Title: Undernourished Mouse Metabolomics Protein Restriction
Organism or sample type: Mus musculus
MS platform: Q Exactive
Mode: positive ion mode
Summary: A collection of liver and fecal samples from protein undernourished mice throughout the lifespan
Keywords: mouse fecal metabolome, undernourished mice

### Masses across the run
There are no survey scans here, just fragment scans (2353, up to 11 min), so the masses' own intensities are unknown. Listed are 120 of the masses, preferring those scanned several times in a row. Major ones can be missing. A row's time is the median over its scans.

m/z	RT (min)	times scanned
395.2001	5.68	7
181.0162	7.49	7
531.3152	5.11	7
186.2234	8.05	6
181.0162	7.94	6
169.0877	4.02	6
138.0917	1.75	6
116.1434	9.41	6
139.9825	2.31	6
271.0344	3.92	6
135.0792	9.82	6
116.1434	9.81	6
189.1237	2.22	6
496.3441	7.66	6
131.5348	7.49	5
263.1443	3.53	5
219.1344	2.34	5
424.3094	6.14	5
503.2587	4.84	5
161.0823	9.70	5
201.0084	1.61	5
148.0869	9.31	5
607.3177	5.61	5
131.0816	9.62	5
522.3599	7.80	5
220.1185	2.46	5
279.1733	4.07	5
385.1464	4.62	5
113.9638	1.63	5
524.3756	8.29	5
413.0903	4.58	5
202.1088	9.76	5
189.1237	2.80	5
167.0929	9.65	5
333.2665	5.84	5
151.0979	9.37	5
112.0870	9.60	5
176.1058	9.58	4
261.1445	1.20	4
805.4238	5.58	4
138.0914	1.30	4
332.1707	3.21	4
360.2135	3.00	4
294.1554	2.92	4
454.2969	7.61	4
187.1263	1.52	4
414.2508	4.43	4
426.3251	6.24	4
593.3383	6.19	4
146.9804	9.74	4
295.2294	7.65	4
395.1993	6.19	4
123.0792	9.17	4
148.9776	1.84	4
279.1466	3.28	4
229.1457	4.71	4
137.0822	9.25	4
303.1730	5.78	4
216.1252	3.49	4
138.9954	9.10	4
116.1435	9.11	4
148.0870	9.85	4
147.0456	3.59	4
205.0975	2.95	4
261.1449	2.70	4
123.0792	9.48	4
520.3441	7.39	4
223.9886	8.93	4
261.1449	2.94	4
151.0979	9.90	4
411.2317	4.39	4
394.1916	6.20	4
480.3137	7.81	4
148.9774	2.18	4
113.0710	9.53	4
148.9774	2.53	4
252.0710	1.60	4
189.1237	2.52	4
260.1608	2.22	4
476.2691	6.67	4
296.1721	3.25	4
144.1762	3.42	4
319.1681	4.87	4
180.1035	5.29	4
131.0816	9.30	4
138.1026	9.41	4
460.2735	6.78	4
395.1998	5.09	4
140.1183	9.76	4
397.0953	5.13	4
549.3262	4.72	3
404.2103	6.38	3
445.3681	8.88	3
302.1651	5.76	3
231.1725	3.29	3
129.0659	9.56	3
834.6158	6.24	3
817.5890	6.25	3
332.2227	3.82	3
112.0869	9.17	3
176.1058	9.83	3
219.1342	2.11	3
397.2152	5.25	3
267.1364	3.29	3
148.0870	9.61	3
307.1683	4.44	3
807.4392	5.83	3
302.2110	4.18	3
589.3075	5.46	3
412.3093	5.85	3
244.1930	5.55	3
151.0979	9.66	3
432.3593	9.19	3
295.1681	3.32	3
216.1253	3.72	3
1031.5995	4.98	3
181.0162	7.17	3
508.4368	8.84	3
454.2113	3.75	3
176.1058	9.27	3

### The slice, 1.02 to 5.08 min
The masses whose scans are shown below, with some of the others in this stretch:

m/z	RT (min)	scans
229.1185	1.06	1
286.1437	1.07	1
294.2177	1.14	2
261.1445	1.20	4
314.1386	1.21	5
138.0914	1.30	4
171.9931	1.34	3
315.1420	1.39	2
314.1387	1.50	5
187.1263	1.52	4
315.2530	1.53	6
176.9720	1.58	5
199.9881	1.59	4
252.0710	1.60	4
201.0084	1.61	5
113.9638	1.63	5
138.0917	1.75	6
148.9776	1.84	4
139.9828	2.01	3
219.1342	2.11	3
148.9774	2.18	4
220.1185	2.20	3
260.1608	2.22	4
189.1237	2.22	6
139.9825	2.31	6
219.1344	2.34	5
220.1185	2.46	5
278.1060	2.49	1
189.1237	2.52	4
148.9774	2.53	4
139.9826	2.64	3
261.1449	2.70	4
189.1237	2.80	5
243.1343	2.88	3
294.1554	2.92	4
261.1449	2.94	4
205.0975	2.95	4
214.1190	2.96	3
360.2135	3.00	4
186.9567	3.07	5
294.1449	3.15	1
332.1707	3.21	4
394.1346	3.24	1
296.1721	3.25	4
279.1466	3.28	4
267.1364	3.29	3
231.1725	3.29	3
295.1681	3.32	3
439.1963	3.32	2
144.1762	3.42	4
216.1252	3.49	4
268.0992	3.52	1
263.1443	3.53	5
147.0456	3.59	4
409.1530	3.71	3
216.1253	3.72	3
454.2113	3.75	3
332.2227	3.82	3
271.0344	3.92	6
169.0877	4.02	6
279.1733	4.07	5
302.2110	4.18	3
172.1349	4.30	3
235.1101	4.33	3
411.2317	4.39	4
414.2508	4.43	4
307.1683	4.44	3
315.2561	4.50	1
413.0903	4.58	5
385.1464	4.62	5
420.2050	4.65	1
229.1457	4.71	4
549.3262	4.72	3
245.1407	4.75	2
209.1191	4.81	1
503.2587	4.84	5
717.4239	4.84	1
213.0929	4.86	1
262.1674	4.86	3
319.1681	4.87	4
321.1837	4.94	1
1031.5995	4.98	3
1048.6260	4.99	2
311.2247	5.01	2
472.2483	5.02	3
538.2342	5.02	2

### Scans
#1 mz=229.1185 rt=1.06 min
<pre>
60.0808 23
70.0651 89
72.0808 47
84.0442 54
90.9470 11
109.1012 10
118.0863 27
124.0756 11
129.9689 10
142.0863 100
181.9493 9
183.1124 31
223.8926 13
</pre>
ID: Composition C10H17N2O4+; not identified further. (p = 1.00).
Fragment ions:
  60.0808 C3H10N+
  70.0651 C4H8N+
  72.0808 C4H10N+
  84.0442 C4H6NO+
  109.1012 C8H13+
  118.0863 C5H12NO2+

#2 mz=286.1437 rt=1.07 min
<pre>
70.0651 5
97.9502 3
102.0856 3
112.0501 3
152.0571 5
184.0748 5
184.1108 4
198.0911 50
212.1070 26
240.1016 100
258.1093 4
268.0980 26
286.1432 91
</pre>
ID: Likely formula C15H21NO3 ([M+Na]+, ion C15H21NNaO3+). (p = 0.83).
Fragment ions:
  70.0651 C4H8N+
  184.0748 C10H11NNaO+
  198.0911 C11H13NNaO+ (loss of C4H8O2)
  212.1070 C12H15NNaO+ (loss of C3H6O2)
  240.1016 C13H15NNaO2+ (loss of C2H6O)
  286.1432 C15H21NNaO3+ precursor

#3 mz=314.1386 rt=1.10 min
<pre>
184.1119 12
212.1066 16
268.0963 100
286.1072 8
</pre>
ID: Mass differences fit C2H6O to 268.0963. Formula candidates: C11H25NO7P+, score 0.79. If C11H25NO7P+: fragments: 286.1072 C9H21NO7P+, 268.0963 C9H19NO6P+, 212.1066 C7H19NO4P+, 184.1119 C6H19NO3P+. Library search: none.

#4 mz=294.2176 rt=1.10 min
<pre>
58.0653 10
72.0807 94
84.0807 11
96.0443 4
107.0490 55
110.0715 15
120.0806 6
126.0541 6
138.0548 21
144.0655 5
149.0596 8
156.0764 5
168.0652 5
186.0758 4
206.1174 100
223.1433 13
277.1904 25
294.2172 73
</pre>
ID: Mass differences fit NH3 to 277.1904. By mass alone: 110.0715 C5H8N3+, 84.0807 C5H10N+, 72.0807 C4H10N+, 58.0653 C3H8N+. Formula candidates: C14H29N3NaO2+, score 0.26. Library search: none.

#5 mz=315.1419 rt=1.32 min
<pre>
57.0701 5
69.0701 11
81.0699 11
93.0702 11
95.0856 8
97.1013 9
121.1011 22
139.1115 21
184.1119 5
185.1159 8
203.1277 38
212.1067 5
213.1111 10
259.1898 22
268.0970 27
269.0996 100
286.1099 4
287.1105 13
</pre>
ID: Mass differences fit C2H4 to 287.1105, C2H6O to 269.0996. By mass alone: 97.1013 C7H13+, 95.0856 C7H11+, 93.0702 C7H9+, 81.0699 C6H9+, 69.0701 C5H9+, 57.0701 C4H9+. Formula: undetermined. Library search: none.

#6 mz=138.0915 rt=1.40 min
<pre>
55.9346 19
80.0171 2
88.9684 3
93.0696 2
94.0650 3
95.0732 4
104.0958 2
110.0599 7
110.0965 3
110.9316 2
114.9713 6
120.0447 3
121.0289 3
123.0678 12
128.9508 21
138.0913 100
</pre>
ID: Mass differences fit CO to 110.0965, C2H4 to 110.0599, CH3NO to 93.0696. By mass alone: 110.0965 C7H12N+, 94.0650 C6H8N+. Formula: undetermined. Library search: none.

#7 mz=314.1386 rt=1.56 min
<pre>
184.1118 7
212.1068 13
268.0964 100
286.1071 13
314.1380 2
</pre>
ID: Mass differences fit C2H4 to 286.1071, C2H6O to 268.0964. Formula candidates: C11H25NO7P+, score 0.56. If C11H25NO7P+: peaks explained: 286.1071 C9H21NO7P+, 268.0964 C9H19NO6P+, 212.1068 C7H19NO4P+, 184.1118 C6H19NO3P+. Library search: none.

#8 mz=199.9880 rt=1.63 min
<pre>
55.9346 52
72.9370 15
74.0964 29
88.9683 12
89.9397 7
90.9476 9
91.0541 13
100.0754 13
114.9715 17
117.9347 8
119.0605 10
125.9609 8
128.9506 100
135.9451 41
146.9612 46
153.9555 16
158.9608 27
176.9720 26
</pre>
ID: Likely inorganic or metal-containing ion. (p = 0.80)

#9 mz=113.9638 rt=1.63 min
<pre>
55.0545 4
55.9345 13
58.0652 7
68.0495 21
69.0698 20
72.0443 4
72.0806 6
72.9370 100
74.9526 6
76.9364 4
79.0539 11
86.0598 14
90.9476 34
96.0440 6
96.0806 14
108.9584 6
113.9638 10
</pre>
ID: Probably not a sample metabolite as such: iron adduct ion, FeC2H4NO+. (p = 0.97)

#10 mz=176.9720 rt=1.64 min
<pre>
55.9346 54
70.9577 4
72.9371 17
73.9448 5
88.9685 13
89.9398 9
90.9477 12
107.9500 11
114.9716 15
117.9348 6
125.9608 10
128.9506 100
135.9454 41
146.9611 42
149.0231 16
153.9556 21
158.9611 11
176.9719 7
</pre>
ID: Likely inorganic or metal-containing ion. (p = 0.80)

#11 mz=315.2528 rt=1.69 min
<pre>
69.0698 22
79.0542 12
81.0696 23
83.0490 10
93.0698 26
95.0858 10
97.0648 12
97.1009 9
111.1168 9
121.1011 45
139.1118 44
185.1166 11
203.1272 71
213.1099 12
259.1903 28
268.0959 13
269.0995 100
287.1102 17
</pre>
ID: Mass differences fit C4H8 to 259.1903. By mass alone: 111.1168 C8H15+, 95.0858 C7H11+, 93.0698 C7H9+, 81.0696 C6H9+, 79.0542 C6H7+, 69.0698 C5H9+. Formula: undetermined. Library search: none.

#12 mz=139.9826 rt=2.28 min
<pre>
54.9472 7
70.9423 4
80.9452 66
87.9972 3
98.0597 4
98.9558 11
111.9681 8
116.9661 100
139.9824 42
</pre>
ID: Likely inorganic or metal-containing ion. (p = 0.80)

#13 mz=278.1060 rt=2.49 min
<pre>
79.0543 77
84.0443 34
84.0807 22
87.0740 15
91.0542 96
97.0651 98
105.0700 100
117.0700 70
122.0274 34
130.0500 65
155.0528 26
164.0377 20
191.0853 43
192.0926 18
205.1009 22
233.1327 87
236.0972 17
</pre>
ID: Likely formula C11H19NO5S ([M+H]+, ion C11H20NO5S+). (p = 0.94). Class: Carboxylic acids and derivatives.
Fragment ions:
  79.0543 C6H7+
  84.0443 C4H6NO+
  84.0807 C5H10N+
  91.0542 C7H7+
  97.0651 C6H9O+
  105.0700 C8H9+
  117.0700 C9H9+
  122.0274 C3H8NO2S+
  130.0500 C5H8NO3+
  155.0528 C8H11OS+
  236.0972 C9H18NO4S+ (loss of C2H2O)

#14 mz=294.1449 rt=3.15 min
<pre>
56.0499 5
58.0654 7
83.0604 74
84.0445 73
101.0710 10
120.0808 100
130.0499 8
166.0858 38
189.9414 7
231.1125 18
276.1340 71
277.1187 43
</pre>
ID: Likely formula C12H21N3O4 ([M+Na]+, ion C12H21N3NaO4+). Another ion of the same compound would help confirm this. (p = 0.90).
Fragment ions:
  56.0499 C3H6N+
  58.0654 C3H8N+
  83.0604 C4H7N2+
  84.0445 C4H6NO+
  101.0710 C4H9N2O+
  120.0808 C8H10N+
  130.0499 C5H8NO3+
  166.0858 C7H13NNaO2+
  231.1125 C11H16N2NaO2+ (loss of CH5NO2)
  276.1340 C12H19N3NaO3+ (loss of H2O)
  277.1187 C12H18N2NaO4+ (loss of NH3)

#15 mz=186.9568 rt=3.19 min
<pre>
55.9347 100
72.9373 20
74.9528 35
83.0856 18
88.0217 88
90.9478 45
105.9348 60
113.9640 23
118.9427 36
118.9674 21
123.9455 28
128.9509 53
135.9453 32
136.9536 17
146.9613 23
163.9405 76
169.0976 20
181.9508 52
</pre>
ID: Likely inorganic or metal-containing ion. (p = 0.80)

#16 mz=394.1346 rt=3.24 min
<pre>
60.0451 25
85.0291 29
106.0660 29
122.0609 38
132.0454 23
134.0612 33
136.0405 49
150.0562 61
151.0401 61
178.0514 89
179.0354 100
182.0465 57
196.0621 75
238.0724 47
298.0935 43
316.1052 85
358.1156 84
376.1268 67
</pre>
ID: Tentatively CC(=O)NC1C(O)CC(O)(C(=O)O)OC1C(OC(C)=O)C(O)COC(C)=O or a related isomer (C15H23NO11, [M+H]+). (p = 0.51).
Fragment ions:
  60.0451 C2H6NO+
  85.0291 C4H5O2+
  106.0660 C7H8N+
  122.0609 C7H8NO+
  132.0454 C8H6NO+
  134.0612 C8H8NO+
  136.0405 C7H6NO2+
  150.0562 C8H8NO2+
  151.0401 C8H7O3+
  178.0514 C9H8NO3+
  179.0354 C9H7O4+
  182.0465 C8H8NO4+
  196.0621 C9H10NO4+
  298.0935 C13H16NO7+
  316.1052 C13H18NO8+ (loss of C2H6O3)
  358.1156 C15H20NO9+ (loss of 2 H2O)
  376.1268 C15H22NO10+ (loss of H2O)
Structure candidates for C15H23NO11 [M+H]+, most likely first:
  CC(=O)NC1C(O)CC(O)(C(=O)O)OC1C(OC(C)=O)C(O)COC(C)=O (0.20)
  CC(=O)NC1C(O)CC(O)(C(=O)O)OC1C(O)C(COC(C)=O)OC(C)=O (0.14)
  CC(=O)NC(C(O)CC(=O)C(=O)O)C(O)C(OC(C)=O)C(O)COC(C)=O (0.06)
  CC(=O)NC(C(O)CC(=O)C(=O)O)C(O)C(O)C(COC(C)=O)OC(C)=O (0.04)
  none of these (0.56)

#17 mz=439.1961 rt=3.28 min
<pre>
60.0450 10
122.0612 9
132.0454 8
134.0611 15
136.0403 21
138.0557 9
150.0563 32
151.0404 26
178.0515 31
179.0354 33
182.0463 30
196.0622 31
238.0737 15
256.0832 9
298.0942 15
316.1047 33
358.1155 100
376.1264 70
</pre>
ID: Likely formula C17H27NO11 ([M+NH4]+, ion C17H31N2O11+). (p = 0.91).
Fragment ions:
  60.0450 C2H6NO+
  122.0612 C7H8NO+
  132.0454 C8H6NO+
  134.0611 C8H8NO+
  136.0403 C7H6NO2+
  138.0557 C7H8NO2+
  150.0563 C8H8NO2+
  151.0404 C8H7O3+
  178.0515 C9H8NO3+
  179.0354 C9H7O4+
  182.0463 C8H8NO4+
  196.0622 C9H10NO4+
  238.0737 C11H12NO5+
  358.1155 C15H20NO9+
  376.1264 C15H22NO10+

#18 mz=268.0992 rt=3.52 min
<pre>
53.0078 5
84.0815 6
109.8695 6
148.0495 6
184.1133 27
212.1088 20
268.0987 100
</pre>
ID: Tentative composition C16H14NO3+. May be an in-source fragment. (p = 0.86).
Fragment ions:
  184.1133 C13H14N+ (loss of C3O3)
  212.1088 C14H14NO+ (loss of C2O2)
  268.0987 C16H14NO3+ precursor

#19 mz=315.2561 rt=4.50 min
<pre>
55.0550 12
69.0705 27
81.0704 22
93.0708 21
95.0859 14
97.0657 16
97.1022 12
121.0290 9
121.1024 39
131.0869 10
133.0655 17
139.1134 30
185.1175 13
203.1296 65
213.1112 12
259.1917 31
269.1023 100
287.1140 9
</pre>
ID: Composition C18H35O4+; not identified further. (p = 1.00). Class: Fatty Acyls.
Fragment ions:
  55.0550 C4H7+
  69.0705 C5H9+
  81.0704 C6H9+
  93.0708 C7H9+
  95.0859 C7H11+
  97.0657 C6H9O+
  97.1022 C7H13+
  121.1024 C9H13+
  131.0869 C10H11+
  133.0655 C9H9O+
  139.1134 C9H15O+
  203.1296 C10H19O4+
  259.1917 C14H27O4+ (loss of C4H8)

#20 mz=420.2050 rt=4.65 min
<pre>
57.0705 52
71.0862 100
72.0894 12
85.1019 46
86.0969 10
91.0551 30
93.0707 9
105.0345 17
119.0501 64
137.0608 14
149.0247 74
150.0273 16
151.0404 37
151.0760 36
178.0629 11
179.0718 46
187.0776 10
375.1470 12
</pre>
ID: Tentative composition C22H30NO7+. (p = 0.72).
Fragment ions:
  57.0705 C4H9+
  71.0862 C5H11+
  85.1019 C6H13+
  86.0969 C5H12N+
  91.0551 C7H7+
  93.0707 C7H9+
  105.0345 C7H5O+
  119.0501 C8H7O+
  137.0608 C8H9O2+
  149.0247 C8H5O3+
  151.0404 C8H7O3+
  151.0760 C9H11O2+
  179.0718 C10H11O3+
  187.0776 C12H11O2+
  375.1470 C20H23O7+ (loss of C2H7N)

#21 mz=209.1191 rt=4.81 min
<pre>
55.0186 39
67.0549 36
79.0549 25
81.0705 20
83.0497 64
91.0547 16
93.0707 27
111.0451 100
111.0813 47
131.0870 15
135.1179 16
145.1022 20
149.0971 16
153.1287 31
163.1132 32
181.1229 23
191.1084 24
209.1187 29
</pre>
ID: Composition C12H17O3+; not identified further. (p = 1.00).
Fragment ions:
  55.0186 C3H3O+
  67.0549 C5H7+
  79.0549 C6H7+
  81.0705 C6H9+
  83.0497 C5H7O+
  91.0547 C7H7+
  93.0707 C7H9+
  111.0451 C6H7O2+ (loss of C6H10O)
  111.0813 C7H11O+ (loss of C5H6O2)
  131.0870 C10H11+ (loss of C2H6O3)
  135.1179 C10H15+ (loss of C2H2O3)
  145.1022 C11H13+ (loss of CH2O2 + H2O)
  149.0971 C10H13O+ (loss of C2H4O2)
  153.1287 C10H17O+ (loss of C2O2)
  163.1132 C11H15O+ (loss of CH2O2)
  181.1229 C11H17O2+ (loss of CO)
  191.1084 C12H15O2+ (loss of H2O)
  209.1187 C12H17O3+ precursor

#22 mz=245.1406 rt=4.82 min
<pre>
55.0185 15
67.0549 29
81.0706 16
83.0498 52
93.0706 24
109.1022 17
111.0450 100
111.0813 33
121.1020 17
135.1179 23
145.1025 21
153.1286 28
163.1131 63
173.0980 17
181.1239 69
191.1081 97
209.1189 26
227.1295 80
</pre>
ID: Likely formula C12H20O5 ([M+H]+, ion C12H21O5+). (p = 0.97).
Fragment ions:
  55.0185 C3H3O+
  67.0549 C5H7+
  81.0706 C6H9+
  83.0498 C5H7O+
  93.0706 C7H9+
  109.1022 C8H13+
  111.0450 C6H7O2+
  111.0813 C7H11O+
  121.1020 C9H13+
  135.1179 C10H15+
  145.1025 C11H13+
  153.1286 C10H17O+ (loss of C2H4O4)
  163.1131 C11H15O+
  173.0980 C12H13O+
  181.1239 C11H17O2+ (loss of CH2O2 + H2O)
  191.1081 C12H15O2+ (loss of 3 H2O)
  209.1189 C12H17O3+ (loss of 2 H2O)
  227.1295 C12H19O4+ (loss of H2O)
Structure candidates for C12H20O5 [M+H]+, most likely first:
  4-Oxododecanedioic acid, O=C(O)CCCCCCCC(=O)CCC(=O)O (0.18)
  none of these (0.82)

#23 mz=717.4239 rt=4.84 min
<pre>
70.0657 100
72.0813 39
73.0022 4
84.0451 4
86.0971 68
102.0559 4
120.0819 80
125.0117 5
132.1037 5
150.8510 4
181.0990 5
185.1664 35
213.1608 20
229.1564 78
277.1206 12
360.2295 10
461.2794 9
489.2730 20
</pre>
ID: Likely formula C36H56N6O9 ([M+H]+, ion C36H57N6O9+). (p = 0.99).
Fragment ions:
  70.0657 C4H8N+
  72.0813 C4H10N+
  86.0971 C5H12N+
  102.0559 C4H8NO2+
  120.0819 C8H10N+
  132.1037 C6H14NO2+
  181.0990 C9H13N2O2+
  185.1664 C10H21N2O+
  213.1608 C11H21N2O2+
  229.1564 C11H21N2O3+

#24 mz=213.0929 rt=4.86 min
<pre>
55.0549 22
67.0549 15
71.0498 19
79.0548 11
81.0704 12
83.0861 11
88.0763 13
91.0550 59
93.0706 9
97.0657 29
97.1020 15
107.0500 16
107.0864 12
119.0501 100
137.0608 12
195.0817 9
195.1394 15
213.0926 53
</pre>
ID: Composition C14H13O2+; not identified further. (p = 1.00).
Fragment ions:
  55.0549 C4H7+
  67.0549 C5H7+
  71.0498 C4H7O+
  79.0548 C6H7+
  81.0704 C6H9+
  91.0550 C7H7+
  93.0706 C7H9+
  97.0657 C6H9O+
  107.0500 C7H7O+
  119.0501 C8H7O+ (loss of C6H6O)
  137.0608 C8H9O2+ (loss of C6H4)
  195.0817 C14H11O+ (loss of H2O)
  213.0926 C14H13O2+ precursor

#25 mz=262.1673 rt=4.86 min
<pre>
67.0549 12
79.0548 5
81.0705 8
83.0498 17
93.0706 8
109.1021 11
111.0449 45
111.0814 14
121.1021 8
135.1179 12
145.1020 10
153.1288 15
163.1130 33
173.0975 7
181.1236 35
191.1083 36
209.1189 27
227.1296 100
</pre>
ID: [M+NH4]+ of C12H20O5. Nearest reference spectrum 4-Oxododecanedioic acid, O=C(O)CCCCCCCC(=O)CCC(=O)O; the fit is partial, so an isomer is as likely. Compound class: Keto acids and derivatives.
Fragment ions:
  79.0548 C6H7+
  83.0498 C5H7O+
  93.0706 C7H9+
  109.1021 C8H13+
  111.0449 C6H7O2+
  111.0814 C7H11O+
  121.1021 C9H13+
  135.1179 C10H15+
  145.1020 C11H13+
  153.1288 C10H17O+
  163.1130 C11H15O+
  173.0975 C12H13O+
  181.1236 C11H17O2+
  191.1083 C12H15O2+
  209.1189 C12H17O3+ (loss of 2 H2O + NH3)
  227.1296 C12H19O4+ (loss of H2O + NH3)

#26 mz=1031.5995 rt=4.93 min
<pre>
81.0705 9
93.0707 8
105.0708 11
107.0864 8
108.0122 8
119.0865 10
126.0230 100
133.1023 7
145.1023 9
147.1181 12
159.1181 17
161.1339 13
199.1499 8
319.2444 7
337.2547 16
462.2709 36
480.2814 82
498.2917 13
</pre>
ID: Composition C52H91N2O14S2+; not identified further. (p = 1.00). Class: Steroids and steroid derivatives.
Fragment ions:
  81.0705 C6H9+
  93.0707 C7H9+
  105.0708 C8H9+
  107.0864 C8H11+
  108.0122 C2H6NO2S+
  119.0865 C9H11+
  126.0230 C2H8NO3S+
  133.1023 C10H13+
  145.1023 C11H13+
  147.1181 C11H15+
  159.1181 C12H15+
  161.1339 C12H17+
  199.1499 C15H19+

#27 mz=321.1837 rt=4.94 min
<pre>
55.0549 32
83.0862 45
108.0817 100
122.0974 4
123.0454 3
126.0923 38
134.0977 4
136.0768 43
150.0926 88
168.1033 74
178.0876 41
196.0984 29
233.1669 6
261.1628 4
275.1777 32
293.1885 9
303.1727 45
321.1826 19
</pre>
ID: Likely formula C17H24N2O4 ([M+H]+, ion C17H25N2O4+). (p = 0.91).
Fragment ions:
  55.0549 C4H7+
  83.0862 C6H11+
  108.0817 C7H10N+
  122.0974 C8H12N+
  126.0923 C7H12NO+
  134.0977 C9H12N+
  136.0768 C8H10NO+
  150.0926 C9H12NO+
  168.1033 C9H14NO2+
  178.0876 C10H12NO2+
  196.0984 C10H14NO3+
  233.1669 C14H21N2O+ (loss of C3H4O3)
  275.1777 C16H23N2O2+ (loss of CH2O2)
  293.1885 C16H25N2O3+ (loss of CO)
  303.1727 C17H23N2O3+ (loss of H2O)
  321.1826 C17H25N2O4+ precursor

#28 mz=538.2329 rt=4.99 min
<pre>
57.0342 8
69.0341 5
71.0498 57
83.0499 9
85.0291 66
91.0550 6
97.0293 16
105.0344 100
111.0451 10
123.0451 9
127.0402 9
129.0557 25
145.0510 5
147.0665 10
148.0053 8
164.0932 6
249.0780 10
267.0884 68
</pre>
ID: Likely formula C26H32O11 ([M+NH4]+, ion C26H36NO11+). (p = 1.00).
Fragment ions:
  57.0342 C3H5O+
  69.0341 C4H5O+
  71.0498 C4H7O+
  83.0499 C5H7O+
  85.0291 C4H5O2+
  91.0550 C7H7+
  97.0293 C5H5O2+
  105.0344 C7H5O+
  111.0451 C6H7O2+
  123.0451 C7H7O2+
  127.0402 C6H7O3+
  129.0557 C6H9O3+
  145.0510 C6H9O4+
  147.0665 C6H11O4+
  164.0932 C6H14NO4+
  249.0780 C13H13O5+
  267.0884 C13H15O6+

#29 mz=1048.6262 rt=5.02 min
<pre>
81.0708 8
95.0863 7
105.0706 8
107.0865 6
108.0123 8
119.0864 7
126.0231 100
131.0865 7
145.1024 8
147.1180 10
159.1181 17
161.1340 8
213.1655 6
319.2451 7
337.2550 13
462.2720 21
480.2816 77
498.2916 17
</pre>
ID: Composition C52H94N3O14S2+; not identified further. Another ion of the same compound would help confirm this. (p = 0.95).
Fragment ions:
  81.0708 C6H9+
  95.0863 C7H11+
  105.0706 C8H9+
  107.0865 C8H11+
  108.0123 C2H6NO2S+
  119.0864 C9H11+
  126.0231 C2H8NO3S+
  131.0865 C10H11+
  145.1024 C11H13+
  147.1180 C11H15+
  159.1181 C12H15+
  161.1340 C12H17+
  213.1655 C16H21+

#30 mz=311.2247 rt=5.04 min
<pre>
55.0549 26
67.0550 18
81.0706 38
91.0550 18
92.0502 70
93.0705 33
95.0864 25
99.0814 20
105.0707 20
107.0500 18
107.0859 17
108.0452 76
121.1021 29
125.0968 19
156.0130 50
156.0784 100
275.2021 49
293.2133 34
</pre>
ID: Composition C18H31O4+; not identified further. (p = 1.00).
Fragment ions:
  55.0549 C4H7+
  67.0550 C5H7+
  81.0706 C6H9+
  91.0550 C7H7+
  93.0705 C7H9+
  95.0864 C7H11+
  99.0814 C6H11O+
  105.0707 C8H9+
  107.0500 C7H7O+
  107.0859 C8H11+
  121.1021 C9H13+
  125.0968 C8H13O+
  275.2021 C18H27O2+ (loss of 2 H2O)
  293.2133 C18H29O3+ (loss of H2O)

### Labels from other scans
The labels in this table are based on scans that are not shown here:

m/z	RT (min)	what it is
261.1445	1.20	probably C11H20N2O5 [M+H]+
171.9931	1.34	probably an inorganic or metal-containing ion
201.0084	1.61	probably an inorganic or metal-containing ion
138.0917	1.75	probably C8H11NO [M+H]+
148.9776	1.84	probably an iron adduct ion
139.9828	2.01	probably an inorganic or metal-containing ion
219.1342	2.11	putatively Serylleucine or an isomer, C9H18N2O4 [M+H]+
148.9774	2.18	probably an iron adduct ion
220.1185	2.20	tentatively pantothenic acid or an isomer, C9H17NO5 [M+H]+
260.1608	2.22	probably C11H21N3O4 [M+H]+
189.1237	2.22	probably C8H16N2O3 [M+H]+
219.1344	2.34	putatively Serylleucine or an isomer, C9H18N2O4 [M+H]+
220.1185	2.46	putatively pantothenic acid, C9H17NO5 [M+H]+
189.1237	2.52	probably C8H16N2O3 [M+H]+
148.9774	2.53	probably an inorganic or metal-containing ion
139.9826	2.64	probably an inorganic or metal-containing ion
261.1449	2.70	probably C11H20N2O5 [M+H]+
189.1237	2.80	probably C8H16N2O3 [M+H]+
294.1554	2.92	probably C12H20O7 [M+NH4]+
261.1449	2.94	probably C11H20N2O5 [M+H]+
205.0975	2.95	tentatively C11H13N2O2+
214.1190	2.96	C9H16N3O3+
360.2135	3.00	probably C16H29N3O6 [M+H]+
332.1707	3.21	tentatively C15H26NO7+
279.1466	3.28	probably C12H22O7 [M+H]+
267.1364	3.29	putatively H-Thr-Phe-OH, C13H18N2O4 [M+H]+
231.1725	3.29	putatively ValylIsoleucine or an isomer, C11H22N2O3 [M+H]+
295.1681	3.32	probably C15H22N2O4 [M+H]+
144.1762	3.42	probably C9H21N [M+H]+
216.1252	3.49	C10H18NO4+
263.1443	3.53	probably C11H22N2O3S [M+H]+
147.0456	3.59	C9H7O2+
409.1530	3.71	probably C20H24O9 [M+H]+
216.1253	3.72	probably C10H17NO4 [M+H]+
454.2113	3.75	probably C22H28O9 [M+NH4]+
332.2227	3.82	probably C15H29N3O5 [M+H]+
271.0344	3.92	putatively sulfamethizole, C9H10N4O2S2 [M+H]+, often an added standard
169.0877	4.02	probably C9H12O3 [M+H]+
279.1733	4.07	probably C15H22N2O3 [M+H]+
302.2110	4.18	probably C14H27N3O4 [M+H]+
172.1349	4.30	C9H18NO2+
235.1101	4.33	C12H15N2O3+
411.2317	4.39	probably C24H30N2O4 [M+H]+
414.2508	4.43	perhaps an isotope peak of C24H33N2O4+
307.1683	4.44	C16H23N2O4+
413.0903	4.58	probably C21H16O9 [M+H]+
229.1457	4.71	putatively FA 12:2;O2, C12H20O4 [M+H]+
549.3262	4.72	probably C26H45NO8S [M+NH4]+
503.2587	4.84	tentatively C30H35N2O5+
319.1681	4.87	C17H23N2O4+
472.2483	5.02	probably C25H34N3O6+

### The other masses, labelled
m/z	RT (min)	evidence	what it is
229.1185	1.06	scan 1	C10H17N2O4+
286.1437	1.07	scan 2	probably C15H21NO3 [M+Na]+
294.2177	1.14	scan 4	unknown
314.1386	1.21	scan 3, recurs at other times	unknown (perhaps background, or a peak's tail)
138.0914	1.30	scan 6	unknown
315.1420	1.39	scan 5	unknown
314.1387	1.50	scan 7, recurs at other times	unknown (perhaps background, or a peak's tail)
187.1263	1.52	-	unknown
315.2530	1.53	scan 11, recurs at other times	unknown (perhaps background, or a peak's tail)
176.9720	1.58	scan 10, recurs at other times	probably an inorganic or metal-containing ion (perhaps background, or a peak's tail)
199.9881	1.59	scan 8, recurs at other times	probably an inorganic or metal-containing ion (perhaps background, or a peak's tail)
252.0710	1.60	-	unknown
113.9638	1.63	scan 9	probably an iron adduct ion
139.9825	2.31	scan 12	probably an inorganic or metal-containing ion
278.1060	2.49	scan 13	probably C11H19NO5S [M+H]+
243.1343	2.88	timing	probably [M+H-H2O]+ of the molecule that gives 261.1449 (C11H20N2O5)
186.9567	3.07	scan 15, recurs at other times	probably an inorganic or metal-containing ion (perhaps background, or a peak's tail)
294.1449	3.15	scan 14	probably C12H21N3O4 [M+Na]+
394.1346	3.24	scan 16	tentatively CC(=O)NC1C(O)CC(O)(C(=O)O)OC1C(OC(C)=O)C(O)COC(C)=O or an isomer, C15H23NO11 [M+H]+
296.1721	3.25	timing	probably [M+NH4]+ of the molecule that gives 279.1466 (C12H22O7)
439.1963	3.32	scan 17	probably C17H27NO11 [M+NH4]+
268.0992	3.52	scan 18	tentatively C16H14NO3+
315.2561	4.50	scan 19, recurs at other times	C18H35O4+ (perhaps background, or a peak's tail)
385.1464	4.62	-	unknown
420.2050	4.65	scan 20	tentatively C22H30NO7+
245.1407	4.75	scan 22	probably C12H20O5 [M+H]+
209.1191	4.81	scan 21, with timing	probably [M+H-2H2O]+ of the molecule that gives 262.1674 (tentatively 4-Oxododecanedioic acid or an isomer)
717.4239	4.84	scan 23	probably C36H56N6O9 [M+H]+
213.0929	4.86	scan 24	C14H13O2+
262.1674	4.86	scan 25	tentatively 4-Oxododecanedioic acid or an isomer, C12H20O5 [M+NH4]+
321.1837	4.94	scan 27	probably C17H24N2O4 [M+H]+
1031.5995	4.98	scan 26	C52H91N2O14S2+
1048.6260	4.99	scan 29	probably C52H94N3O14S2+
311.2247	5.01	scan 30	C18H31O4+
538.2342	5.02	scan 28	probably C26H32O11 [M+NH4]+

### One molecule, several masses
- At 2.94 min, 2 masses probably come from one molecule, C11H20N2O5: 261.1449 [M+H]+ and 243.1343 [M+H-H2O]+.
- At 3.28 min, 2 masses probably come from one molecule, C12H22O7: 279.1466 [M+H]+ and 296.1721 [M+NH4]+.
- At 4.86 min, 2 masses probably come from one molecule, tentatively 4-Oxododecanedioic acid or an isomer (C12H20O5): 262.1674 [M+NH4]+ and 209.1191 [M+H-2H2O]+.